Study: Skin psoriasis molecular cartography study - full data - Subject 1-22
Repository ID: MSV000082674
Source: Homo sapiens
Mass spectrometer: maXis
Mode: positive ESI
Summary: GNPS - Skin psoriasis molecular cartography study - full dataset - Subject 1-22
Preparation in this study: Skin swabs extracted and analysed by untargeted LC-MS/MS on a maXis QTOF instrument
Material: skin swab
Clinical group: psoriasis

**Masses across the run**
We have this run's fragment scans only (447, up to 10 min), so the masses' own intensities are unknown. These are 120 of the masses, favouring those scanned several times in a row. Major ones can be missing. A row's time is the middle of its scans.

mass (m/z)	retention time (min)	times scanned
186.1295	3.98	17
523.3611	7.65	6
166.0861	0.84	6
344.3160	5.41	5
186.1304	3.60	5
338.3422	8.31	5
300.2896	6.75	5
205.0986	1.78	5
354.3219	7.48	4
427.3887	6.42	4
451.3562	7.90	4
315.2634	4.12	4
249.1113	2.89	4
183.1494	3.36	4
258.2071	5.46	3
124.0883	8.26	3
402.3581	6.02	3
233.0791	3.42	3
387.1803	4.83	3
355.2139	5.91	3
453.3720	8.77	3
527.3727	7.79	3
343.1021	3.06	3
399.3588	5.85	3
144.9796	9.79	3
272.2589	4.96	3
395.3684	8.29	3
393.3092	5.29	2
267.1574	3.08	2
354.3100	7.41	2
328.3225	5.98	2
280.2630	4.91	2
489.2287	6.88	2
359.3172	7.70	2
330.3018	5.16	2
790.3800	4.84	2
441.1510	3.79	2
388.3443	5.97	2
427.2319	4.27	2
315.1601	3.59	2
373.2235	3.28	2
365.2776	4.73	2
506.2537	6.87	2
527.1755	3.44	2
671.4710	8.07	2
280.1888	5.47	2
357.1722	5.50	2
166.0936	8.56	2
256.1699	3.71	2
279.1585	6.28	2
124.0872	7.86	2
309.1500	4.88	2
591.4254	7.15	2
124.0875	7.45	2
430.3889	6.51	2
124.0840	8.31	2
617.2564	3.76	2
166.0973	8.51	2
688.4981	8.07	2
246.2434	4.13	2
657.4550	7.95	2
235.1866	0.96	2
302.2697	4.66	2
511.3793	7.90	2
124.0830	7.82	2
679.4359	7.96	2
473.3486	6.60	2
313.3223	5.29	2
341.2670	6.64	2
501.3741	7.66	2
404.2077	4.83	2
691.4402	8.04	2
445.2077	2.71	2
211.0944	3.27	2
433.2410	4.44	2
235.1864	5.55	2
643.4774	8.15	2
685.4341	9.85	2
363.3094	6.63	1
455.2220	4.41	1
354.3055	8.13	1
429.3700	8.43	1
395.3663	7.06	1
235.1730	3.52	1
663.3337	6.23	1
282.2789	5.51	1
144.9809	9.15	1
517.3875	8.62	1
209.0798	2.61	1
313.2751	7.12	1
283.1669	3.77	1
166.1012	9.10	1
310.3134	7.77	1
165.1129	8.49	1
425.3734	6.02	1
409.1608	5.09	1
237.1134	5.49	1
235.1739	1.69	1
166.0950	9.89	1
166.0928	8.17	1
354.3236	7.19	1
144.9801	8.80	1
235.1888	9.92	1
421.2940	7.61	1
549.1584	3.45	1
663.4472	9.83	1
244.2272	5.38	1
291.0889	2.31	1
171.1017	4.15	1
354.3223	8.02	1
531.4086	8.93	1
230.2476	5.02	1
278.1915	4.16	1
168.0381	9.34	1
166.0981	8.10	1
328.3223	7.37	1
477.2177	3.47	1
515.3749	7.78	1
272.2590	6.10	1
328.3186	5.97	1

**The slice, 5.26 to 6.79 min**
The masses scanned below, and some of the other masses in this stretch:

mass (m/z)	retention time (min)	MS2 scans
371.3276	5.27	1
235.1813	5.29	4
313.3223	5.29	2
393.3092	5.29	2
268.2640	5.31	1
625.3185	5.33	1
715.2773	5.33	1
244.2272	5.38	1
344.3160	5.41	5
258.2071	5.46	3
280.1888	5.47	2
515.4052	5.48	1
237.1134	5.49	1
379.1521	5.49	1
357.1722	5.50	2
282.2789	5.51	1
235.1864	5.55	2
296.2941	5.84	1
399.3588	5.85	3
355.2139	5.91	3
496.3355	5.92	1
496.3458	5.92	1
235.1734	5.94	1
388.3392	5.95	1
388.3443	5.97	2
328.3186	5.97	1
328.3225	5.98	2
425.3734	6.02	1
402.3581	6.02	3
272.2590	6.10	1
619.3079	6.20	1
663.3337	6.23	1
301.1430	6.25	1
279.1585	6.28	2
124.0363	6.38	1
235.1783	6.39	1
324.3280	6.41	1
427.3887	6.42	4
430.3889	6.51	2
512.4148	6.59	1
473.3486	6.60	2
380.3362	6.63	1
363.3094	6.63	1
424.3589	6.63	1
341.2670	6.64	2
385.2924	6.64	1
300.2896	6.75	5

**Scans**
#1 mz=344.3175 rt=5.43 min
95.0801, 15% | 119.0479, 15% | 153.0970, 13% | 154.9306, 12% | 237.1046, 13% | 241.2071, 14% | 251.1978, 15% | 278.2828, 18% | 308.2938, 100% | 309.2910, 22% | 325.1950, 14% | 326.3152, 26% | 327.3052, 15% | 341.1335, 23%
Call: Ion formula probably C20H42NO3+. Some main peaks are unassigned, so the spectrum may be mixed.

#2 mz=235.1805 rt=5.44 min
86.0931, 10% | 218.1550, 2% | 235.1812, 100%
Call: Ion formula C14H23N2O+; adduct and structure open. A better scan would help confirm this.

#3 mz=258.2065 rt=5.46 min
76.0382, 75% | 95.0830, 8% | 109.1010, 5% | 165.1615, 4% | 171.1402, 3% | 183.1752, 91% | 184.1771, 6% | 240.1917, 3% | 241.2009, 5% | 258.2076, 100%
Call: Tentatively N-Lauroylglycine, CCCCCCCCCCCC(=O)NCC(=O)O or a related isomer (C14H27NO3, [M+H]+). A better scan would help confirm this. Estimated probability 0.64.
Annotated peaks: 76.0382 C2H6NO2+ | 109.1010 C8H13+ | 183.1752 C12H23O+ (C2H5NO2 lost) | 258.2076 C14H28NO3+ (precursor)

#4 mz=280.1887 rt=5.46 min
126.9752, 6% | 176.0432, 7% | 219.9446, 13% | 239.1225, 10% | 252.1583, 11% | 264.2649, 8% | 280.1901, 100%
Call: Comes out with scan 3, and together they fit one molecule, C14H27NO3, as [M+H]+ there and [M+Na]+ here. The ion is then C14H27NNaO3+.

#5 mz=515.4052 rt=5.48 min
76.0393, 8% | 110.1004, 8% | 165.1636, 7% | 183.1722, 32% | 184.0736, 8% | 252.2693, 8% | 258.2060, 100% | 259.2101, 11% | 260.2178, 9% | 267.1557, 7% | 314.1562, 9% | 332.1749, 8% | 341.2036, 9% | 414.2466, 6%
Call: Elutes with scan 3, and together they fit one molecule, C14H27NO3, as [M+H]+ there and [2M+H]+ here. Tentatively N-Lauroylglycine, CCCCCCCCCCCC(=O)NCC(=O)O or a related isomer (C14H27NO3, [2M+H]+). This ion alone may not settle the call. Estimated probability 0.56.
Annotated peaks: 76.0393 C2H6NO2+ | 165.1636 C12H21+ | 252.2693 C17H34N+ | 258.2060 C14H28NO3+ | 267.1557 C10H23N2O6+

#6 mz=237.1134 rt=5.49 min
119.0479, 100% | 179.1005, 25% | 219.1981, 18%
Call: Ion formula C13H17O4+; adduct and structure open. A better scan would help confirm this. Estimated probability 0.94.
Annotated peaks: 119.0479 C8H7O+

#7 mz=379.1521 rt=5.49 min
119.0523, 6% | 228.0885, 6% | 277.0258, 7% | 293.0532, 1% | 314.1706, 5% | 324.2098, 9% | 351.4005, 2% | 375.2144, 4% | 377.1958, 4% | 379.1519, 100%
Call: Ion formula probably C21H24NaO5+. This ion alone may not settle the call.

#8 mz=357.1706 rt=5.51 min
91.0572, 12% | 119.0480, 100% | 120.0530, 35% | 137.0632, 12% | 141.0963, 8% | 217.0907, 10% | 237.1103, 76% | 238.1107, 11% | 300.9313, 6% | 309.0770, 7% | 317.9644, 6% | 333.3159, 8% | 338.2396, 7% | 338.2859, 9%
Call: Ion formula probably C21H25O5+. A better scan would help confirm this. Estimated probability 0.72.
Annotated peaks: 119.0480 C8H7O+ | 237.1103 C13H17O4+

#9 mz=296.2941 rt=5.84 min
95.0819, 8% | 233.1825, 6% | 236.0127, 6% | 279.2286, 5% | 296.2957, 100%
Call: Ion formula probably C19H38NO+. A better scan would help confirm this.

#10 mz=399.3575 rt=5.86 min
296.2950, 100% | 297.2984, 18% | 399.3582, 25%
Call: [M+H]+ of C23H46N2O3; probably pendecamaine, CCCCCCCCCCCCCCCC(=O)NCCC[N+](C)(C)CC(=O)[O-] or a near isomer. Estimated probability 0.80. Likely class: Carboxylic acids and derivatives.
Annotated peaks: 296.2950 C19H38NO+ | 399.3582 C23H47N2O3+ (precursor)

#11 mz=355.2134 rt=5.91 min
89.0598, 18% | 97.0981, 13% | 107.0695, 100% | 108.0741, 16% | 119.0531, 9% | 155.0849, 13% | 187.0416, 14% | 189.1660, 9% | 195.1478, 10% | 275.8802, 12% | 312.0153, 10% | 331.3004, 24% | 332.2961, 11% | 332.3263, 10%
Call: [M+H]+ of C16H34O6S; probably 2-(2-dodecoxyethoxy)ethyl hydrogen sulfate, CCCCCCCCCCCCOCCOCCOS(=O)(=O)O or a near isomer. Estimated probability 0.71. Likely class: Organic sulfuric acids and derivatives. A better scan would help confirm this.
Annotated peaks: 89.0598 C4H9O2+ | 107.0695 C4H11O3+ | 119.0531 C5H11OS+ | 155.0849 C12H11+ | 187.0416 C8H11O3S+ | 189.1660 C11H25S+

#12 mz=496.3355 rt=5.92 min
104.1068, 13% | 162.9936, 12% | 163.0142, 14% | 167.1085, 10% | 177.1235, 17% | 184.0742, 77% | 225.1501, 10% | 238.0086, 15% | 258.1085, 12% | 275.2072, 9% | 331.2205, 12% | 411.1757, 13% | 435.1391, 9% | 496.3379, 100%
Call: Ion formula C24H51NO7P+; adduct and structure open. A better scan would help confirm this. Estimated probability 0.93.
Annotated peaks: 104.1068 C5H14NO+ | 163.0142 C5H8O4P+ | 258.1085 C8H21NO6P+ | 496.3379 C24H51NO7P+ (precursor)

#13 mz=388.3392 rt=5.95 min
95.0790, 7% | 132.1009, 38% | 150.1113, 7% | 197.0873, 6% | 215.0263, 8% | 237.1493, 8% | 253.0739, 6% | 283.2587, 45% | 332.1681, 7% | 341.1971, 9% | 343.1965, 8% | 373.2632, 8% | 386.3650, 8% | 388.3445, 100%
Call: Ion formula probably C22H46NO4+. A better scan would help confirm this.

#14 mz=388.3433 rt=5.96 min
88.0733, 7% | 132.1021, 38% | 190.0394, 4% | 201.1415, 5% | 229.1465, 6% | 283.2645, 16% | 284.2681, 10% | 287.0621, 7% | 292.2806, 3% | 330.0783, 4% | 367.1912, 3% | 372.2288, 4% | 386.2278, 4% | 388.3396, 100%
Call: Ion formula probably C22H46NO4+. A better scan would help confirm this. Estimated probability 0.77.
Annotated peaks: 132.1021 C6H14NO2+ | 283.2645 C18H35O2+ | 388.3396 C22H46NO4+ (precursor)

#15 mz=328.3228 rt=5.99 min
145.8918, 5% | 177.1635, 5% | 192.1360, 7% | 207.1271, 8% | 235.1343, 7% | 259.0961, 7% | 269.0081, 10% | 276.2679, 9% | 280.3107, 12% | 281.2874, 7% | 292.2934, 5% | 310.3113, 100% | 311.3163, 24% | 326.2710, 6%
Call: Ion formula C20H42NO2+; adduct and structure open. A better scan would help confirm this. Estimated probability 0.97.
Possible structures for C20H41NO2 [M+H]+ (probability): N,N-Dimethylsphingosine, CCCCCCCCCCCCCC=CC(O)C(CO)N(C)C (15%) | not listed (85%)
Annotated peaks: 177.1635 C13H21+ | 276.2679 C19H34N+ | 310.3113 C20H40NO+ (H2O lost)

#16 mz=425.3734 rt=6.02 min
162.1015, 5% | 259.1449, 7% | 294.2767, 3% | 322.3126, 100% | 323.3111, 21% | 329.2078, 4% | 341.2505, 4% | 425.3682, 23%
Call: Tentatively CCCCCCCCC=CCCCCCCCC(=O)NCCC[N+](C)(C)CC(=O)[O-] or a related isomer (C25H48N2O3, [M+H]+). Estimated probability 0.68.
Annotated peaks: 322.3126 C21H40NO+

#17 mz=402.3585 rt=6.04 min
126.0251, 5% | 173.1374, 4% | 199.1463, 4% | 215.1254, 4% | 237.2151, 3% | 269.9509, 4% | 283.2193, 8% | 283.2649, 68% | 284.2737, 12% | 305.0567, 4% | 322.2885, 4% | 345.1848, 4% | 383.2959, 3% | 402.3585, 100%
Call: Tentatively 2-hexadecanoyloxyethyl-bis(2-hydroxyethyl)-methylazanium, CCCCCCCCCCCCCCCC(=O)OCC[N+](C)(CCO)CCO or a related isomer (C23H48NO4, [M]+). A better scan would help confirm this. Estimated probability 0.64.
Annotated peaks: 283.2649 C18H35O2+ | 402.3585 C23H48NO4+ (precursor)

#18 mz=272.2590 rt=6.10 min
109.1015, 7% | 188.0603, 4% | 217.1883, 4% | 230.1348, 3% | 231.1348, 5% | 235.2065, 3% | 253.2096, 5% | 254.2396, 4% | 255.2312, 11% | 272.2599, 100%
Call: Ion formula C16H34NO2+; adduct and structure open.

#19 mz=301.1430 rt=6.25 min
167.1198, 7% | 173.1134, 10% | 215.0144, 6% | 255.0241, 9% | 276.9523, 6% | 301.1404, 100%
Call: Ion formula probably C16H22NaO4+. A better scan would help confirm this.

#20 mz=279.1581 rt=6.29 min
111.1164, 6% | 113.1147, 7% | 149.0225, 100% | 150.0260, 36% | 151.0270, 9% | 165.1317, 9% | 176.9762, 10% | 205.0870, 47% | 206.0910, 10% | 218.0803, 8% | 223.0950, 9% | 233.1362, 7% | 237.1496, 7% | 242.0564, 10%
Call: C16H23O4+; most likely C16H22O4 as [M+H]+. No structure assigned. Estimated probability 0.89. Likely class: Benzene and substituted derivatives. A better scan would help confirm this.
Possible structures for C16H22O4 [M+H]+ (probability): Dibutyl phthalate, CCCCOC(=O)c1ccccc1C(=O)OCCCC (23%) | Diisobutyl phthalate, CC(C)COC(=O)c1ccccc1C(=O)OCC(C)C (4%) | Butyl isobutyl phthalate, CCCCOC(=O)c1ccccc1C(=O)OCC(C)C (4%) | Octyl hydrogen phthalate, CCCCCCCCOC(=O)c1ccccc1C(=O)O (4%) | not listed (65%)
Annotated peaks: 111.1164 C8H15+ | 149.0225 C8H5O3+ | 205.0870 C12H13O3+ (C4H10O lost) | 223.0950 C12H15O4+ (C4H8 lost) | 237.1496 C14H21O3+ (C2H2O lost)

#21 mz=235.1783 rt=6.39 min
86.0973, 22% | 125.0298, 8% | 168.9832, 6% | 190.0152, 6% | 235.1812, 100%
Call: C14H23N2O+; most likely C14H22N2O as [M+H]+. No structure assigned. A better scan would help confirm this. Estimated probability 0.71.
Annotated peaks: 86.0973 C5H12N+ | 235.1812 C14H23N2O+ (precursor)

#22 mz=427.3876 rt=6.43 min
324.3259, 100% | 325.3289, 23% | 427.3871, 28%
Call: Tentatively carboxymethyl-dimethyl-[3-(octadecanoylamino)propyl]azanium, CCCCCCCCCCCCCCCCCC(=O)NCCC[N+](C)(C)CC(=O)[O-] or a related isomer (C25H50N2O3, [M+H]+). Estimated probability 0.50.
Annotated peaks: 324.3259 C21H42NO+ | 427.3871 C25H51N2O3+ (precursor)

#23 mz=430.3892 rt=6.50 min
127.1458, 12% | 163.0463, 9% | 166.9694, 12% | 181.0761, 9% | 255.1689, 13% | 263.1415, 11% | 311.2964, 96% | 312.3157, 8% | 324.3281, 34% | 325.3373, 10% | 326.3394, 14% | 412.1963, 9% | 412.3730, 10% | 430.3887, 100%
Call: Ion formula probably C25H52NO4+. Estimated probability 0.85.
Annotated peaks: 311.2964 C20H39O2+ | 324.3281 C21H42NO+ | 326.3394 C21H44NO+ | 430.3887 C25H52NO4+ (precursor)

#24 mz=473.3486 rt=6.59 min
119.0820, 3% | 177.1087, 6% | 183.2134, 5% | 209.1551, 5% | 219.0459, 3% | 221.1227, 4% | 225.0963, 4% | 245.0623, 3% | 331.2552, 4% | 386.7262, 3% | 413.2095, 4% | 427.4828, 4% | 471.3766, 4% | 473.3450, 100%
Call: Ion formula probably C24H50NaO7+. This ion alone may not settle the call.

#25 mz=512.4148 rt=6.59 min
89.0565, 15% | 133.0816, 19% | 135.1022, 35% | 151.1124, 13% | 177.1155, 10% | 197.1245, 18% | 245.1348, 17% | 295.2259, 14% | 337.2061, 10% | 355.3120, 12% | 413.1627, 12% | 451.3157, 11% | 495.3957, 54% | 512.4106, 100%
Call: By mass alone: 151.1124 C10H15O+, 135.1022 C6H15O3+.

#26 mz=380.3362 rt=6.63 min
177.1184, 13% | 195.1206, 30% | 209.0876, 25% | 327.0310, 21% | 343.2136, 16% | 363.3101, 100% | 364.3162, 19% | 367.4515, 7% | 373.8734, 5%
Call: [M+NH4]+ of C20H42O5; probably 3,6,9,12-Tetraoxatetracosan-1-ol, CCCCCCCCCCCCOCCOCCOCCOCCO or a near isomer.

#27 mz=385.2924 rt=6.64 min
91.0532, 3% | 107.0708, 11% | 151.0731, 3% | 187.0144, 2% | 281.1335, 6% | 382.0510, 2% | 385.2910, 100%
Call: Comes out with scan 26, and the two masses fit one molecule, C20H42O5, as [M+NH4]+ there and [M+Na]+ here. Tentatively 3,6,9,12-Tetraoxatetracosan-1-ol, CCCCCCCCCCCCOCCOCCOCCOCCO or a related isomer (C20H42O5, [M+Na]+). Estimated probability 0.52. Likely class: Organooxygen compounds. This ion alone may not settle the call.
Annotated peaks: 91.0532 C7H7+ | 107.0708 C4H11O3+ | 385.2910 C20H42NaO5+ (precursor)

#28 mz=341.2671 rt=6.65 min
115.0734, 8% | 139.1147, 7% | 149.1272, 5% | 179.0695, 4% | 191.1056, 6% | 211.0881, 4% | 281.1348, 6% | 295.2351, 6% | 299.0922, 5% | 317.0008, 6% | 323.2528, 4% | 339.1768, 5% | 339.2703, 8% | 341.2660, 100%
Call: Ion formula probably C20H37O4+. A better scan would help confirm this.

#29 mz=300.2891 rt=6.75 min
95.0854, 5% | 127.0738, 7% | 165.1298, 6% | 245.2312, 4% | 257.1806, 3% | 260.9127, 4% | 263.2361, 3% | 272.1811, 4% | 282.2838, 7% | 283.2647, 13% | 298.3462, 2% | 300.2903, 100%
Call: Ion formula C18H38NO2+; adduct and structure open.

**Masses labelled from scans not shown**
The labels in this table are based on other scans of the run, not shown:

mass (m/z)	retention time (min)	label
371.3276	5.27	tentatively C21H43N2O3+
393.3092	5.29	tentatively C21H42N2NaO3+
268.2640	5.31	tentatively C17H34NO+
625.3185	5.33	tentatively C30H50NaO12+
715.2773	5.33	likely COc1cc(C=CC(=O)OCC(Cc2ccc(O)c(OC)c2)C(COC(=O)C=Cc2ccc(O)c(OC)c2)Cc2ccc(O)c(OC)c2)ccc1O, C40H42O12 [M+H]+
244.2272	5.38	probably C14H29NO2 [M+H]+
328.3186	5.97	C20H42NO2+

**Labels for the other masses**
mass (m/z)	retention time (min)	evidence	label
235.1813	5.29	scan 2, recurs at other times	probably C14H23N2O+ (perhaps background, or a peak's tail)
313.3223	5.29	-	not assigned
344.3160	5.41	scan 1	tentatively C20H42NO3+ (the spectrum may be mixed)
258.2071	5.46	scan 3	tentatively N-Lauroylglycine or an isomer, C14H27NO3 [M+H]+
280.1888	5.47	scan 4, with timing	probably [M+Na]+ of the molecule that gives 258.2071 (tentatively N-Lauroylglycine or an isomer)
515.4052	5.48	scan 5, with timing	probably [2M+H]+ of the molecule that gives 258.2071 (tentatively N-Lauroylglycine or an isomer)
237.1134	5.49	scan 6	probably C13H17O4+
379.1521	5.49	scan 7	tentatively C21H24NaO5+
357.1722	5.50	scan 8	tentatively C21H25O5+
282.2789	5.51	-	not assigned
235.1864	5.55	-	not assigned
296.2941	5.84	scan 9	tentatively C19H38NO+
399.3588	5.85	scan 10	likely pendecamaine or an isomer, C23H46N2O3 [M+H]+, usually a lab contaminant
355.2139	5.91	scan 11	likely 2-(2-dodecoxyethoxy)ethyl hydrogen sulfate or an isomer, C16H34O6S [M+H]+, usually a lab contaminant
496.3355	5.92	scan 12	probably C24H51NO7P+
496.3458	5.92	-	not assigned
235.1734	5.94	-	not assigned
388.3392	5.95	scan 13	tentatively C22H46NO4+
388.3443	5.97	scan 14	tentatively C22H46NO4+
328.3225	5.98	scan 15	probably C20H42NO2+
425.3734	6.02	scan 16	tentatively CCCCCCCCC=CCCCCCCCC(=O)NCCC[N+](C)(C)CC(=O)[O-] or an isomer, C25H48N2O3 [M+H]+, usually a lab contaminant
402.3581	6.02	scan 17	tentatively 2-hexadecanoyloxyethyl-bis(2-hydroxyethyl)-methylazanium or an isomer, C23H48NO4 [M]+, usually a lab contaminant
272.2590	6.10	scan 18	probably C16H34NO2+
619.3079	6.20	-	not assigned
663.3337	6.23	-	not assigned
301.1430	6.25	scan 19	tentatively C16H22NaO4+
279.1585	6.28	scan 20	probably C16H22O4 [M+H]+
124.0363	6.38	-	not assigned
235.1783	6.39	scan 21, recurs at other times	probably C14H22N2O [M+H]+ (perhaps background, or a peak's tail)
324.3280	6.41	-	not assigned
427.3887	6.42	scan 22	tentatively carboxymethyl-dimethyl-[3-(octadecanoylamino)propyl]azanium or an isomer, C25H50N2O3 [M+H]+, usually a lab contaminant
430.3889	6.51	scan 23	tentatively C25H52NO4+
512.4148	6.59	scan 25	not assigned
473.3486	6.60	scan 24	tentatively C24H50NaO7+
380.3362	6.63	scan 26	likely 3,6,9,12-Tetraoxatetracosan-1-ol or an isomer, C20H42O5 [M+NH4]+, usually a lab contaminant
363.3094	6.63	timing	probably [M+H]+ of the molecule that gives 380.3362 (likely 3,6,9,12-Tetraoxatetracosan-1-ol or an isomer), usually a lab contaminant
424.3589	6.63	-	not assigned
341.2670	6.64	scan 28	tentatively C20H37O4+
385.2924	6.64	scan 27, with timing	probably [M+Na]+ of the molecule that gives 380.3362 (likely 3,6,9,12-Tetraoxatetracosan-1-ol or an isomer), usually a lab contaminant
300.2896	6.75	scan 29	probably C18H38NO2+

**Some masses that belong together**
- At 5.46 min, 3 masses probably come from one molecule, tentatively N-Lauroylglycine or an isomer (C14H27NO3): 258.2071 [M+H]+, 280.1888 [M+Na]+ and 515.4052 [2M+H]+.
- At 6.63 min, 3 masses probably come from one molecule, likely 3,6,9,12-Tetraoxatetracosan-1-ol or an isomer (C20H42O5), usually a lab contaminant: 380.3362 [M+NH4]+, 363.3094 [M+H]+ and 385.2924 [M+Na]+.